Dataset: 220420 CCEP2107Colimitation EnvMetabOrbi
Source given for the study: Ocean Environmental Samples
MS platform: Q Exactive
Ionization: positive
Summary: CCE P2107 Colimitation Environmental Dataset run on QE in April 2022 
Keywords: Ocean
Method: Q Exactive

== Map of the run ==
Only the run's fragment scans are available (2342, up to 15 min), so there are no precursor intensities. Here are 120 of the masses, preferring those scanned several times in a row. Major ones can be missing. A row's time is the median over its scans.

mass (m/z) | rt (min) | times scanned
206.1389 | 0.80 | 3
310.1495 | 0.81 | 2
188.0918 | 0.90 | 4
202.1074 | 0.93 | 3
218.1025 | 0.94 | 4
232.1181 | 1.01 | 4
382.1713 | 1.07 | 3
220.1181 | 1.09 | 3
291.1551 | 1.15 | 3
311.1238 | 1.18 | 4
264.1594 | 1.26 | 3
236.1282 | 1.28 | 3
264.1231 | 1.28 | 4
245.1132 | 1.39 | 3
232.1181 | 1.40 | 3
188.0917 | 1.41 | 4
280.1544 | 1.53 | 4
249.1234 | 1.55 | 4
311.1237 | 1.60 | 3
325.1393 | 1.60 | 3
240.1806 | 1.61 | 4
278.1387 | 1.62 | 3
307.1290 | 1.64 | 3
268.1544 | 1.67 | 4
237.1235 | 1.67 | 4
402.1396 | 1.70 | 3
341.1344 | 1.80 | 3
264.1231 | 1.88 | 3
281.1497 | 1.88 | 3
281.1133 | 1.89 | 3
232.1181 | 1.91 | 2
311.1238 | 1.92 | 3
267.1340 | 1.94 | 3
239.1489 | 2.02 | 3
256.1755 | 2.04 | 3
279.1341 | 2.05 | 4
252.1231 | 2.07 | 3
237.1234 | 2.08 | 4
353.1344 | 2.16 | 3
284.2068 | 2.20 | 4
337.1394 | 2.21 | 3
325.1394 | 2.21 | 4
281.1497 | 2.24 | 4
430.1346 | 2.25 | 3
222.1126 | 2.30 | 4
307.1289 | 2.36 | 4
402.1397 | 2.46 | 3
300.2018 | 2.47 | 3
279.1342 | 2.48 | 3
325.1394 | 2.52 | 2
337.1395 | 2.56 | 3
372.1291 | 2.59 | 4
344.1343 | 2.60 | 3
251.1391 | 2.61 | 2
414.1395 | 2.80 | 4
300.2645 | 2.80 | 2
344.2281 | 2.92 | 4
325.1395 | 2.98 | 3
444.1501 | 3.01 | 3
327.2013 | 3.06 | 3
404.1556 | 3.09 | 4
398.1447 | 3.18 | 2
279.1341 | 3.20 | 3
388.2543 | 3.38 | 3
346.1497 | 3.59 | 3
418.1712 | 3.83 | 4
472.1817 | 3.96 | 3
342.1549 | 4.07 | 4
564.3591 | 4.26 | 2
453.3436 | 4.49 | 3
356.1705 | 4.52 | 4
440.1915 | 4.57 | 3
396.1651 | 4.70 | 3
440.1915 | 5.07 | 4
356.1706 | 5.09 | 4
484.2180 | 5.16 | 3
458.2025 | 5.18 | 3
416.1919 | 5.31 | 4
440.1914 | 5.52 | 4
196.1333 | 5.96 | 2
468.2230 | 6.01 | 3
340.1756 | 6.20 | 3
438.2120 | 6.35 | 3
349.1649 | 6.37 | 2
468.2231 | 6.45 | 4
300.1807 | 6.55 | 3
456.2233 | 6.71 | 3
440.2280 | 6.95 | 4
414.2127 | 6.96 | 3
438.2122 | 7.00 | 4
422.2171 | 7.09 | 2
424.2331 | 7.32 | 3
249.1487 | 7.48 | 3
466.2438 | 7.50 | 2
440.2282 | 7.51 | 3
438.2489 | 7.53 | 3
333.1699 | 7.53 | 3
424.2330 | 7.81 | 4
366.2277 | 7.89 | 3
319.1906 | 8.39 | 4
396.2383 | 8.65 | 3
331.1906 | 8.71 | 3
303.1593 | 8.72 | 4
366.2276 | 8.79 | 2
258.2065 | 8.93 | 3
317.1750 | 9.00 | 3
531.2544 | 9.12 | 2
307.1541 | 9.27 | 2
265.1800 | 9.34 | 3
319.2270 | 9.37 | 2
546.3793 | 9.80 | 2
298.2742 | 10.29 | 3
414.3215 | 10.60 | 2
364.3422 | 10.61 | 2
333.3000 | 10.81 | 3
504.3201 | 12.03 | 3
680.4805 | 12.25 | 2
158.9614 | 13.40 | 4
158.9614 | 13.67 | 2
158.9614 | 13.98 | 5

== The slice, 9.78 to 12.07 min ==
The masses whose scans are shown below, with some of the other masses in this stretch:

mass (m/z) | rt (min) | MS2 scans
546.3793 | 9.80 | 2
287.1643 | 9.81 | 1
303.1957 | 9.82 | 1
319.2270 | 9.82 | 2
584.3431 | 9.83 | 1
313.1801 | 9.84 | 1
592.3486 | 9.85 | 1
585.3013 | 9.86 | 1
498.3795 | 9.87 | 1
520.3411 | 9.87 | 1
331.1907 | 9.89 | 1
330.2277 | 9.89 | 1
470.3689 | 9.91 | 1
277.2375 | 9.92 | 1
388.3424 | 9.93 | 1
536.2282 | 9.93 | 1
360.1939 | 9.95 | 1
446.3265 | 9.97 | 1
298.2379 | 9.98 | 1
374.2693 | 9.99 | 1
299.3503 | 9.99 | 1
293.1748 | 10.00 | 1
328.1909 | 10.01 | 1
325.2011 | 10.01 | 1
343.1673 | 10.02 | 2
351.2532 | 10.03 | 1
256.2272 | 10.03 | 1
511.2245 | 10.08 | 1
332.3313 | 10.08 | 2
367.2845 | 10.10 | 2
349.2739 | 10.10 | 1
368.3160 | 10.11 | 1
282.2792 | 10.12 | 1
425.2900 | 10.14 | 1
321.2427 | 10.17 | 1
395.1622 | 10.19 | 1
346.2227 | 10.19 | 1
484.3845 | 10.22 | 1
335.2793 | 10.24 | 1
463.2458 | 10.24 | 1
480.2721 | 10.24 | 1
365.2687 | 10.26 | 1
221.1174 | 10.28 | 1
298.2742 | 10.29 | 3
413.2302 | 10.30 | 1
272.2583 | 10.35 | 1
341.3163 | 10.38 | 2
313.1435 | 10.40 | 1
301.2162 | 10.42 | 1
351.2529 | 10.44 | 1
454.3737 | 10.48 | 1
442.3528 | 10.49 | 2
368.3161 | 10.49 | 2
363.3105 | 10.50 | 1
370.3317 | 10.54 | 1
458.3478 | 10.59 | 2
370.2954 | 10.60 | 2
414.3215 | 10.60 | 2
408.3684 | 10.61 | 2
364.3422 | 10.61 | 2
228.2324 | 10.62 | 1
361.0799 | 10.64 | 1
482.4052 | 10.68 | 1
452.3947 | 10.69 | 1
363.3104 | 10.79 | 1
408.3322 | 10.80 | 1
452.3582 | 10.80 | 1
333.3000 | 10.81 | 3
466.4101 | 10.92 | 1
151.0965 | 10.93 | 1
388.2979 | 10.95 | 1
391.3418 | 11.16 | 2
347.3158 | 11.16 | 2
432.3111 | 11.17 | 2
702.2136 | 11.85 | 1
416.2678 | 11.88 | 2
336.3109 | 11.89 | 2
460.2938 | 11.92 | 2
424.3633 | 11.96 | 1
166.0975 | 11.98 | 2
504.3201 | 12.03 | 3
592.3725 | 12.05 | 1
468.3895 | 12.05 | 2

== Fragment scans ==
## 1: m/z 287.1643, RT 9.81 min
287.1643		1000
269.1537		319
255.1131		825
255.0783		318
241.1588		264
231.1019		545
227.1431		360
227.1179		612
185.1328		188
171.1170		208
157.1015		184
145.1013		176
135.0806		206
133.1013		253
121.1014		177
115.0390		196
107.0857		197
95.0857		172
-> Mass differences fit H2O to 269.1537, CH2O2 to 241.1588, C4H8 to 231.1019, C2H4O2 to 227.1431. Assigned ions: 269.1537 C18H21O2+, 241.1588 C17H21O+, 231.1019 C14H15O3+, 227.1431 C16H19O+, 171.1170 C13H15+, 135.0806 C9H11O+. Ion formula C18H23O3+; adduct and structure open. Estimated probability 0.99.

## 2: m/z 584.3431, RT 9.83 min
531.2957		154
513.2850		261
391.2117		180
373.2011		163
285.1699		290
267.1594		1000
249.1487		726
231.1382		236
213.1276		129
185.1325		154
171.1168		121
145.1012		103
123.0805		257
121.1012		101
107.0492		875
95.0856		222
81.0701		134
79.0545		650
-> Fragments: 267.1594 C15H23O4+, 249.1487 C15H21O3+, 107.0492 C7H7O+, 79.0545 C6H7+. Ion C30H50NO10+, likely [M+NH4]+ of C30H46O10; structure open. Estimated probability 0.98.

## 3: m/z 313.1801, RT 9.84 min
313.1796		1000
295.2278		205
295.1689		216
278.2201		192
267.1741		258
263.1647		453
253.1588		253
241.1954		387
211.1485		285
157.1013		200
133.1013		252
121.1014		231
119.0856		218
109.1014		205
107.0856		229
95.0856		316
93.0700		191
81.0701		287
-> Assigned product ions: 263.1647 C16H23O3+, 241.1954 C18H25+. Ion formula C20H25O3+; adduct and structure open. Estimated probability 0.99.

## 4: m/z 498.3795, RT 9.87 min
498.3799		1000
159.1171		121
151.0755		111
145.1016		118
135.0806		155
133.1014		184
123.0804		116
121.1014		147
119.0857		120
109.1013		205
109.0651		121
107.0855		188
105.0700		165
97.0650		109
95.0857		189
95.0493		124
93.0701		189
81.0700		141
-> Fragments: 135.0806 C9H11O+, 109.1013 C8H13+, 107.0855 C8H11+, 105.0700 C8H9+, 95.0857 C7H11+, 93.0701 C7H9+. Tentative composition C28H52NO6+. Estimated probability 0.82.

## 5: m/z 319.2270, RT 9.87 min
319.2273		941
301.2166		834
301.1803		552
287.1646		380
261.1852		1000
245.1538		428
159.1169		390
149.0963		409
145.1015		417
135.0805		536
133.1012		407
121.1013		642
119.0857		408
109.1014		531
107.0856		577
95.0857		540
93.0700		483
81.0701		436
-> Fragments: 301.2166 C20H29O2+, 261.1852 C17H25O2+, 107.0856 C8H11+, 95.0857 C7H11+. Ion C20H31O3+, likely [M+H]+ of C20H30O3; structure open. Estimated probability 0.83.

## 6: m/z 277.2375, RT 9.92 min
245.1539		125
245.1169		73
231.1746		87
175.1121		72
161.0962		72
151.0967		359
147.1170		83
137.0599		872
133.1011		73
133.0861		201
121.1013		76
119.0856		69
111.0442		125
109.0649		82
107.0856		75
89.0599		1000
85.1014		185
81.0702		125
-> Fragments: 151.0967 C6H15O4+, 85.1014 C6H13+. Ion C15H33O4+, likely [M+H]+ of C15H32O4; structure open. Estimated probability 0.99.
Structure candidates for C15H32O4 [M+H]+, most likely first:
2-[2-(2-nonoxyethoxy)ethoxy]ethanol, CCCCCCCCCOCCOCCOCCO: 0.44
not listed: 0.56

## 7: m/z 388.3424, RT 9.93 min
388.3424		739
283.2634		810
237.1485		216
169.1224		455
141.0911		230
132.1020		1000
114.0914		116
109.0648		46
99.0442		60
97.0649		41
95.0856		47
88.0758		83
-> Ion C22H46NO4+, likely [M+H]+ of C22H45NO4; structure open. Estimated probability 0.95. Likely class: Fatty Acyls.
Structure candidates for C22H45NO4 [M+H]+, most likely first:
2-[bis(2-hydroxyethyl)amino]ethyl hexadecanoate, CCCCCCCCCCCCCCCC(=O)OCCN(CCO)CCO: 0.43
not listed: 0.57

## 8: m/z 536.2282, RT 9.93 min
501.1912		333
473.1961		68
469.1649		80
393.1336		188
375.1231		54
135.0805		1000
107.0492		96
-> Peaks explained: 501.1912 C30H29O7+, 393.1336 C23H21O6+, 135.0805 C9H11O+, 107.0492 C7H7O+. Ion C30H34NO8+, likely [M+NH4]+ of C30H30O8; structure open. Estimated probability 0.93. Likely class: Benzene and substituted derivatives.

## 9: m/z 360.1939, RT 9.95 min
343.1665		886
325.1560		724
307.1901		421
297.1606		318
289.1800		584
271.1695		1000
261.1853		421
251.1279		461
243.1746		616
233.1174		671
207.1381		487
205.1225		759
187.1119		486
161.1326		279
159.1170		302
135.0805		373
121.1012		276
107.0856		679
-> Peaks explained: 343.1665 C18H28ClO4+, 325.1560 C18H26ClO3+, 107.0856 C8H11+. Ion formula C18H31ClNO4+; adduct and structure open. Estimated probability 0.91.

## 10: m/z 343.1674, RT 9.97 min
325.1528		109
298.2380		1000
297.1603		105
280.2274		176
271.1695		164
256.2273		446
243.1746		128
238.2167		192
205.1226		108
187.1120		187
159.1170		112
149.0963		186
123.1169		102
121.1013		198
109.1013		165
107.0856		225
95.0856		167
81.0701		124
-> Tentative composition C18H28ClO4+. Another ion of the same compound would help confirm this.

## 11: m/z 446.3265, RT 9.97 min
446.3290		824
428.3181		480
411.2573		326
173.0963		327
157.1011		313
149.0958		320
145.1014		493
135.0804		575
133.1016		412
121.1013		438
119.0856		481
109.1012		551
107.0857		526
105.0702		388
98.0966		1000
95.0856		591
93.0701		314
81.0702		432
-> Fragments: 98.0966 C6H12N+, 95.0856 C7H11+. Ion formula C27H44NO4+; adduct and structure open. Estimated probability 0.99.

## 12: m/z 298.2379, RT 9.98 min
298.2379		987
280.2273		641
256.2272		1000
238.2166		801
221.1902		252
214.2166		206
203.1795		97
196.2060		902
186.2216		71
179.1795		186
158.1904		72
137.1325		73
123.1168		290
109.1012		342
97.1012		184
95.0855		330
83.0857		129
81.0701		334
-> Fragment formulas: 256.2272 C15H30NO2+, 196.2060 C13H26N+. Ion formula C17H32NO3+; adduct and structure open. Estimated probability 1.00.

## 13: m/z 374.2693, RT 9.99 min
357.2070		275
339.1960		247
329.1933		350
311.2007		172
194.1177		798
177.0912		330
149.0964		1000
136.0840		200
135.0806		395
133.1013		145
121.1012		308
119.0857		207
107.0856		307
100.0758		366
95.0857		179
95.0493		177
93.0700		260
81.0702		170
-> Peaks explained: 194.1177 C11H16NO2+, 149.0964 C10H13O+. Ion formula C23H36NO3+; adduct and structure open. Estimated probability 0.99.

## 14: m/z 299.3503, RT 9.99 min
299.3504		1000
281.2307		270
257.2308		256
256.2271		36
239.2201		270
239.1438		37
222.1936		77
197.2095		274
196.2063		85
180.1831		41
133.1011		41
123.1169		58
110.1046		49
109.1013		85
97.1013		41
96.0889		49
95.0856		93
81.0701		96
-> Low-mass fragments fit 97.1013 C7H13+, 95.0856 C7H11+, 81.0701 C6H9+. No confident formula. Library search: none.

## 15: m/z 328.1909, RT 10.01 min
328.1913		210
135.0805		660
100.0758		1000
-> Assigned ions: 135.0805 C9H11O+, 100.0758 C5H10NO+. Ion formula C20H26NO3+; adduct and structure open. Estimated probability 1.00.

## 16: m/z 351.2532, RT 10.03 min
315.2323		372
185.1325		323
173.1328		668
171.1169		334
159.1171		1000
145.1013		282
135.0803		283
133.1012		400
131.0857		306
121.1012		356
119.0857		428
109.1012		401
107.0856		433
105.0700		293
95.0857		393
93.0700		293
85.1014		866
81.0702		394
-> Peaks explained: 173.1328 C13H17+, 159.1171 C12H15+. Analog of Verrucarol (CC1=CC2OC3CC(O)C(C)(C2(CO)CC1)C31CO1); mass difference +84.0939, +C6H12. 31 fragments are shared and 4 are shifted. Ion C21H35O4+, neutral C21H34O4. The scaffold is a hypothesis.

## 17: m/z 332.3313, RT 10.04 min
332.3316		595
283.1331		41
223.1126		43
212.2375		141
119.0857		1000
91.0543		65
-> Peaks explained: 212.2375 C14H30N+, 119.0857 C9H11+, 91.0543 C7H7+. [M]+ of C23H42N; probably dodecyl-[(4-ethylphenyl)methyl]-dimethylazanium, CCCCCCCCCCCC[N+](C)(C)Cc1ccc(CC)cc1 or a near isomer. Estimated probability 0.71.

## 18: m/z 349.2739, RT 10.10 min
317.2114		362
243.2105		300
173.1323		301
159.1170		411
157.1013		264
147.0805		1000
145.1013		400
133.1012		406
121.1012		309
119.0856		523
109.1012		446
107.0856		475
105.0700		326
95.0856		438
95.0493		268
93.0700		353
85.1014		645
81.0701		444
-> Peaks explained: 147.0805 C10H11O+, 85.1014 C6H13+. Ion formula C22H37O3+; adduct and structure open. Estimated probability 1.00.

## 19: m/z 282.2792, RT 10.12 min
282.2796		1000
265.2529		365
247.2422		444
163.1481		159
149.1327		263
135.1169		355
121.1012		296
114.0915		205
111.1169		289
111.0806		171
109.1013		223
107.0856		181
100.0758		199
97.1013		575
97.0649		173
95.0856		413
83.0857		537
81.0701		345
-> Fragment formulas: 97.1013 C7H13+, 83.0857 C6H11+. Ion formula C18H36NO+; adduct and structure open. Estimated probability 1.00. Likely class: Fatty Acyls.

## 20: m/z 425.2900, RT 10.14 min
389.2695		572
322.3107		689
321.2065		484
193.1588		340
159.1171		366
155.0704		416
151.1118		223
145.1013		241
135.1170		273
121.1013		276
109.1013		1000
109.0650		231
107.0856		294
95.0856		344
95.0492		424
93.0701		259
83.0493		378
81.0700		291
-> Mass differences fit 2 H2O to 389.2695. Assigned product ions: 389.2695 C24H37O4+, 321.2065 C19H29O4+, 109.1013 C8H13+, 95.0492 C6H7O+. Ion C24H41O6+, likely [M+H]+ of C24H40O6; structure open. Estimated probability 0.71.

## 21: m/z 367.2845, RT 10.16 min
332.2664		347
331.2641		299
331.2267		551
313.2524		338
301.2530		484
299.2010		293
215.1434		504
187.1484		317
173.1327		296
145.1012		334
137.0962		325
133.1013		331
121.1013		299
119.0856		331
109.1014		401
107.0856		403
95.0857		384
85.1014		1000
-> Mass differences fit 2 H2O to 331.2641, 3 H2O to 313.2524. Fragment formulas: 313.2524 C22H33O+, 301.2530 C21H33O+, 109.1014 C8H13+, 107.0856 C8H11+, 95.0857 C7H11+, 85.1014 C6H13+. Ion C22H39O4+, likely [M+H]+ of C22H38O4; structure open. Estimated probability 0.90.

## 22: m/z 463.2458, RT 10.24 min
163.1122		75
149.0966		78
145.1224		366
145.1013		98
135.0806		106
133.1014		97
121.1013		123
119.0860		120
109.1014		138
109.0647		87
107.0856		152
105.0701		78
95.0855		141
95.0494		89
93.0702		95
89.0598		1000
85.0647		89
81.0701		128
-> Ion C24H40KO6+, likely [M+K]+ of C24H40O6; structure open. Estimated probability 0.89. Likely class: Prenol lipids.

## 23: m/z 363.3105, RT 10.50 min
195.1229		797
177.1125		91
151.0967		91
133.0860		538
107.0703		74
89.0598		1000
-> Peaks explained: 195.1229 C8H19O5+, 151.0967 C6H15O4+. [M+H]+ of C20H42O5; a weak lead is 3,6,9,12-Tetraoxatetracosan-1-ol, CCCCCCCCCCCCOCCOCCOCCOCCO or something close to it. Estimated probability 0.57. Likely class: Organooxygen compounds.
Structure candidates for C20H42O5 [M+H]+, most likely first:
3,6,9,12-Tetraoxatetracosan-1-ol, CCCCCCCCCCCCOCCOCCOCCOCCO: 0.30
2-[2-[2-[2-(3-methylundecoxy)ethoxy]ethoxy]ethoxy]ethanol, CCCCCCCCC(C)CCOCCOCCOCCOCCO: 0.03
not listed: 0.67

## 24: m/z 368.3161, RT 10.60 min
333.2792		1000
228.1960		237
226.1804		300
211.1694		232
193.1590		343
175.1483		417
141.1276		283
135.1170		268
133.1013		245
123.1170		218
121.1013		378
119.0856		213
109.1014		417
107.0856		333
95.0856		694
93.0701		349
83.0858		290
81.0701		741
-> Mass differences fit H2O + NH3 to 333.2792. Fragment formulas: 333.2792 C22H37O2+, 175.1483 C13H19+, 109.1014 C8H13+, 95.0856 C7H11+, 93.0701 C7H9+, 81.0701 C6H9+. Tentatively the lipid FA 20:1 amide of glycine (C22H41NO3, [M+H]+). Estimated probability 0.54.

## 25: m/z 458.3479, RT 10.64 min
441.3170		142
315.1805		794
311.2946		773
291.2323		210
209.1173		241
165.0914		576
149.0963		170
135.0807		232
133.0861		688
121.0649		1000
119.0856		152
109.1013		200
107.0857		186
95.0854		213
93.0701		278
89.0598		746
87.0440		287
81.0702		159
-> Assigned product ions: 315.1805 C16H27O6+, 311.2946 C20H39O2+, 165.0914 C10H13O2+, 121.0649 C8H9O+. [M+NH4]+ of C25H44O6; a weak lead is CCCCCCCCCc1ccc(OCCOCCOCCOCCOCCO)cc1 or something close to it. Estimated probability 0.51.
Structure candidates for C25H44O6 [M+NH4]+, most likely first:
CCCCCCCCCc1ccc(OCCOCCOCCOCCOCCO)cc1: 0.16
CCCCCCC(C)(C)c1ccc(OCCOCCOCCOCCOCCO)cc1: 0.04
not listed: 0.80

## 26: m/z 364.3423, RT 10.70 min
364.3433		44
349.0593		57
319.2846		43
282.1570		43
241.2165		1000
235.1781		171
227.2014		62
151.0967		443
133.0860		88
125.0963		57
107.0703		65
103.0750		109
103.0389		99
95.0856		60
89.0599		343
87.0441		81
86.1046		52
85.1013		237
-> Tentative composition C20H46NO4+. A better scan would help confirm this.

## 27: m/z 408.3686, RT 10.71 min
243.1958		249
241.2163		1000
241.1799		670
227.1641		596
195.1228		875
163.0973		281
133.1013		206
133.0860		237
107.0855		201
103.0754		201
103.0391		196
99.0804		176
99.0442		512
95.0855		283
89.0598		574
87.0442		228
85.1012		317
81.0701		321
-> Ion C22H50NO5+, likely [M+NH4]+ of C22H46O5; structure open. A better scan would help confirm this. Estimated probability 0.84.
Structure candidates for C22H46O5 [M+NH4]+, most likely first:
2-[2-[2-(2-tetradecoxyethoxy)ethoxy]ethoxy]ethanol, CCCCCCCCCCCCCCOCCOCCOCCOCCO: 0.27
not listed: 0.73

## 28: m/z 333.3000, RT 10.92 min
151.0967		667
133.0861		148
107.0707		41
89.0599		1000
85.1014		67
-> Fragment formulas: 151.0967 C6H15O4+, 107.0707 C4H11O3+, 85.1014 C6H13+. [M+H]+ of C19H40O4; a weak lead is 2-[2-(2-tridecoxyethoxy)ethoxy]ethanol, CCCCCCCCCCCCCOCCOCCOCCO or something close to it. Estimated probability 0.61. Likely class: Organooxygen compounds.

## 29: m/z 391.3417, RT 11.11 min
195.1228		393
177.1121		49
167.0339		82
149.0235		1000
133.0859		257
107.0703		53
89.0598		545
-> Ion formula C22H47O5+; adduct and structure open. Estimated probability 1.00.

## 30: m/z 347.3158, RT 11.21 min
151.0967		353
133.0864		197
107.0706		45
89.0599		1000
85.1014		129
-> Peaks explained: 151.0967 C6H15O4+, 85.1014 C6H13+. [M+H]+ of C20H42O4; probably 2-[2-(2-tetradecoxyethoxy)ethoxy]ethanol, CCCCCCCCCCCCCCOCCOCCOCCO or a near isomer. Estimated probability 0.72. Likely class: Organooxygen compounds.

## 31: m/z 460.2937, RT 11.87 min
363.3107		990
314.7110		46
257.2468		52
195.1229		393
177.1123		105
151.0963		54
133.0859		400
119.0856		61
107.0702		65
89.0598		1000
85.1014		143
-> Assigned product ions: 363.3107 C20H43O5+, 89.0598 C4H9O2+. [M+NH4]+ of C20H42O8S; probably CCCCCCCCCCCCOCCOCCOCCOCCOS(=O)(=O)O or a near isomer. Estimated probability 0.75. Likely class: Organic sulfuric acids and derivatives.

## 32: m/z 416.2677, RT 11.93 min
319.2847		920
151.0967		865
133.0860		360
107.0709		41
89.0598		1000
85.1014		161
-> Peaks explained: 319.2847 C18H39O4+, 151.0967 C6H15O4+, 107.0709 C4H11O3+, 89.0598 C4H9O2+, 85.1014 C6H13+. [M+NH4]+ of C18H38O7S; probably 2-[2-(2-dodecoxyethoxy)ethoxy]ethyl hydrogen sulfate, CCCCCCCCCCCCOCCOCCOCCOS(=O)(=O)O or a near isomer. Estimated probability 0.70.

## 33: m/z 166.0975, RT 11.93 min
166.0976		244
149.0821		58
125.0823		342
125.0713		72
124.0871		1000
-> Mass differences fit C2H2O to 124.0871. Fragments: 125.0713 C6H9N2O+, 124.0871 C6H10N3+. Ion C8H12N3O+, likely [M+H]+ of C8H11N3O; structure open. Estimated probability 0.88.
Structure candidates for C8H11N3O [M+H]+, most likely first:
N-(2,5-dimethylpyrimidin-4-yl)acetamide, CC(=O)Nc1nc(C)ncc1C (in silico): 0.09
CC(=O)Nc1cnc(C)nc1C (in silico): 0.04
CC(=O)Nc1nc(C)cnc1C (in silico): 0.04
not listed: 0.83

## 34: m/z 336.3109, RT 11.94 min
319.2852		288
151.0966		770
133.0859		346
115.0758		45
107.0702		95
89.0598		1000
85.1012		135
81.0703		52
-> Mass differences fit NH3 to 319.2852. Fragment formulas: 319.2852 C18H39O4+, 151.0966 C6H15O4+. [M+NH4]+ of C18H38O4; probably Triethylene Glycol Monododecyl Ether, CCCCCCCCCCCCOCCOCCOCCO or a near isomer. Estimated probability 0.72.

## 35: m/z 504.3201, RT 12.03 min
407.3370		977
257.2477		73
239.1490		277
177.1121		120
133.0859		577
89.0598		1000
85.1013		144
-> Assigned product ions: 407.3370 C22H47O6+, 89.0598 C4H9O2+. [M+NH4]+ of C22H46O9S; probably C12-alkyl-5-ethoxy-sulfate, CCCCCCCCCCCCOCCOCCOCCOCCOCCOS(=O)(=O)O or a near isomer. Estimated probability 0.74. Likely class: Organic sulfuric acids and derivatives.

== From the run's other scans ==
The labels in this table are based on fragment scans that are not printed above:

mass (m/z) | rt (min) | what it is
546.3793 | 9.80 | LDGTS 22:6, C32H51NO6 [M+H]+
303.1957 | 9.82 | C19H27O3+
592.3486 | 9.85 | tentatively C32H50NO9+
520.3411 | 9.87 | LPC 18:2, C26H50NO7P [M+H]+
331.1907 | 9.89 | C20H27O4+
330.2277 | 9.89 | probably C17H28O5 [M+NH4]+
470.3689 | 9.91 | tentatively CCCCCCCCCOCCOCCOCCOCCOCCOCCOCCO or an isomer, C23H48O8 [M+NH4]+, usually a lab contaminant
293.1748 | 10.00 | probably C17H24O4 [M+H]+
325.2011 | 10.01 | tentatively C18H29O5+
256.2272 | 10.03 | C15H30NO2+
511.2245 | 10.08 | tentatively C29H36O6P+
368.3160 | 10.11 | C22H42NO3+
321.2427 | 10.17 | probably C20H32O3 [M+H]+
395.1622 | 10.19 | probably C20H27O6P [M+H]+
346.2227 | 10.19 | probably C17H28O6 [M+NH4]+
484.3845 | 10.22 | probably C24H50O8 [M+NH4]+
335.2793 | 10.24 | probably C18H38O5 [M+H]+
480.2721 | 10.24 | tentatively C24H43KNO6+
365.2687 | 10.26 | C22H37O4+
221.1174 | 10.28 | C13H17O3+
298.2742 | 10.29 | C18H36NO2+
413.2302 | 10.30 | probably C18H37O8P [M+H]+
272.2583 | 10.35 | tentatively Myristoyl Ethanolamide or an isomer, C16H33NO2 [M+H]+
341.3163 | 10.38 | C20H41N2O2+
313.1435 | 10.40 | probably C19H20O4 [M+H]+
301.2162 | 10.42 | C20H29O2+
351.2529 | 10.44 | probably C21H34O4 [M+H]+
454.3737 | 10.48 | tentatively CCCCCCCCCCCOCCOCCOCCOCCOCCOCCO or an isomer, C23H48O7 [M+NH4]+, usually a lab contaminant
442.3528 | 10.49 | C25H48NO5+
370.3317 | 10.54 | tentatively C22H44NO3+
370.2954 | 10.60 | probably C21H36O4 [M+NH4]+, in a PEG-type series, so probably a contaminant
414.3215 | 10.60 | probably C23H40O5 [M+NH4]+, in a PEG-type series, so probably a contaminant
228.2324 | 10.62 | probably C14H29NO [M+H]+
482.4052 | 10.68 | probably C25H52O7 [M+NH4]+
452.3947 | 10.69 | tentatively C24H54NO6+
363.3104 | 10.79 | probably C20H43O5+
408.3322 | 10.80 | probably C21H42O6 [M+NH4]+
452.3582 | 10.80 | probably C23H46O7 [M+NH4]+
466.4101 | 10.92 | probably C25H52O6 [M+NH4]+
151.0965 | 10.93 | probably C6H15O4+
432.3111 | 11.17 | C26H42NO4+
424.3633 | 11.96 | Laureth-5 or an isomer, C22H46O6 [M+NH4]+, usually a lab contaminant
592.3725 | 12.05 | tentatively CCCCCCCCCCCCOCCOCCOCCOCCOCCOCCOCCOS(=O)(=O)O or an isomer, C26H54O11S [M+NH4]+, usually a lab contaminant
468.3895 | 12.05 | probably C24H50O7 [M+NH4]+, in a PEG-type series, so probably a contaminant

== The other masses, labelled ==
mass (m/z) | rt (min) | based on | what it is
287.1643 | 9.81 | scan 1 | C18H23O3+
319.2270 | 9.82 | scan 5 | probably C20H30O3 [M+H]+
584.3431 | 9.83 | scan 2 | probably C30H46O10 [M+NH4]+
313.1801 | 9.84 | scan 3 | C20H25O3+
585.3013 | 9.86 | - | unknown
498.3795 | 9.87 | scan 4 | tentatively C28H52NO6+
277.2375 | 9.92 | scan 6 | probably C15H32O4 [M+H]+
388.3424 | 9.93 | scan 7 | probably C22H45NO4 [M+H]+
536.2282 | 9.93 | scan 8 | probably C30H30O8 [M+NH4]+
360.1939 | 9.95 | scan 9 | C18H31ClNO4+
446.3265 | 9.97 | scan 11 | C27H44NO4+
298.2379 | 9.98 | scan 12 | C17H32NO3+
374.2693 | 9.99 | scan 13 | C23H36NO3+
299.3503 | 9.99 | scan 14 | unknown
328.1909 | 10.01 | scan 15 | C20H26NO3+
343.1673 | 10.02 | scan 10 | tentatively C18H28ClO4+
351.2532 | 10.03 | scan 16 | C21H35O4+
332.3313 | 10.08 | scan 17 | likely dodecyl-[(4-ethylphenyl)methyl]-dimethylazanium or an isomer, C23H42N [M]+, usually a lab contaminant
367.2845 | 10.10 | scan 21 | probably C22H38O4 [M+H]+
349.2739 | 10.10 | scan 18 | C22H37O3+
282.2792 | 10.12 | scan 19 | C18H36NO+
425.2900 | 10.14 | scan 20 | probably C24H40O6 [M+H]+
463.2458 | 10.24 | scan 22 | probably C24H40O6 [M+K]+
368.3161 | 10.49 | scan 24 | tentatively FA 20:1 amide of glycine, C22H41NO3 [M+H]+
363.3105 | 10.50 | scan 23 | tentatively 3,6,9,12-Tetraoxatetracosan-1-ol or an isomer, C20H42O5 [M+H]+, usually a lab contaminant
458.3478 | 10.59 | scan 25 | tentatively CCCCCCCCCc1ccc(OCCOCCOCCOCCOCCO)cc1 or an isomer, C25H44O6 [M+NH4]+, usually a lab contaminant
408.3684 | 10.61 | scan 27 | probably C22H46O5 [M+NH4]+
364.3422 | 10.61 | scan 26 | tentatively C20H46NO4+
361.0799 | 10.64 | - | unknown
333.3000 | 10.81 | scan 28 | tentatively 2-[2-(2-tridecoxyethoxy)ethoxy]ethanol or an isomer, C19H40O4 [M+H]+, usually a lab contaminant
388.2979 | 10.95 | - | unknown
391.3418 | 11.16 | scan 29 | C22H47O5+
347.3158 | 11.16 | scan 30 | likely 2-[2-(2-tetradecoxyethoxy)ethoxy]ethanol or an isomer, C20H42O4 [M+H]+, usually a lab contaminant
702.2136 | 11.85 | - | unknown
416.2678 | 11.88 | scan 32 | likely 2-[2-(2-dodecoxyethoxy)ethoxy]ethyl hydrogen sulfate or an isomer, C18H38O7S [M+NH4]+, usually a lab contaminant
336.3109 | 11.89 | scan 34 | likely Triethylene Glycol Monododecyl Ether or an isomer, C18H38O4 [M+NH4]+, usually a lab contaminant
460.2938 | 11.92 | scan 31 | likely CCCCCCCCCCCCOCCOCCOCCOCCOS(=O)(=O)O or an isomer, C20H42O8S [M+NH4]+, usually a lab contaminant
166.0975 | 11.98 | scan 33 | probably C8H11N3O [M+H]+
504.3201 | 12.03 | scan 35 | likely C12-alkyl-5-ethoxy-sulfate or an isomer, C22H46O9S [M+NH4]+, usually a lab contaminant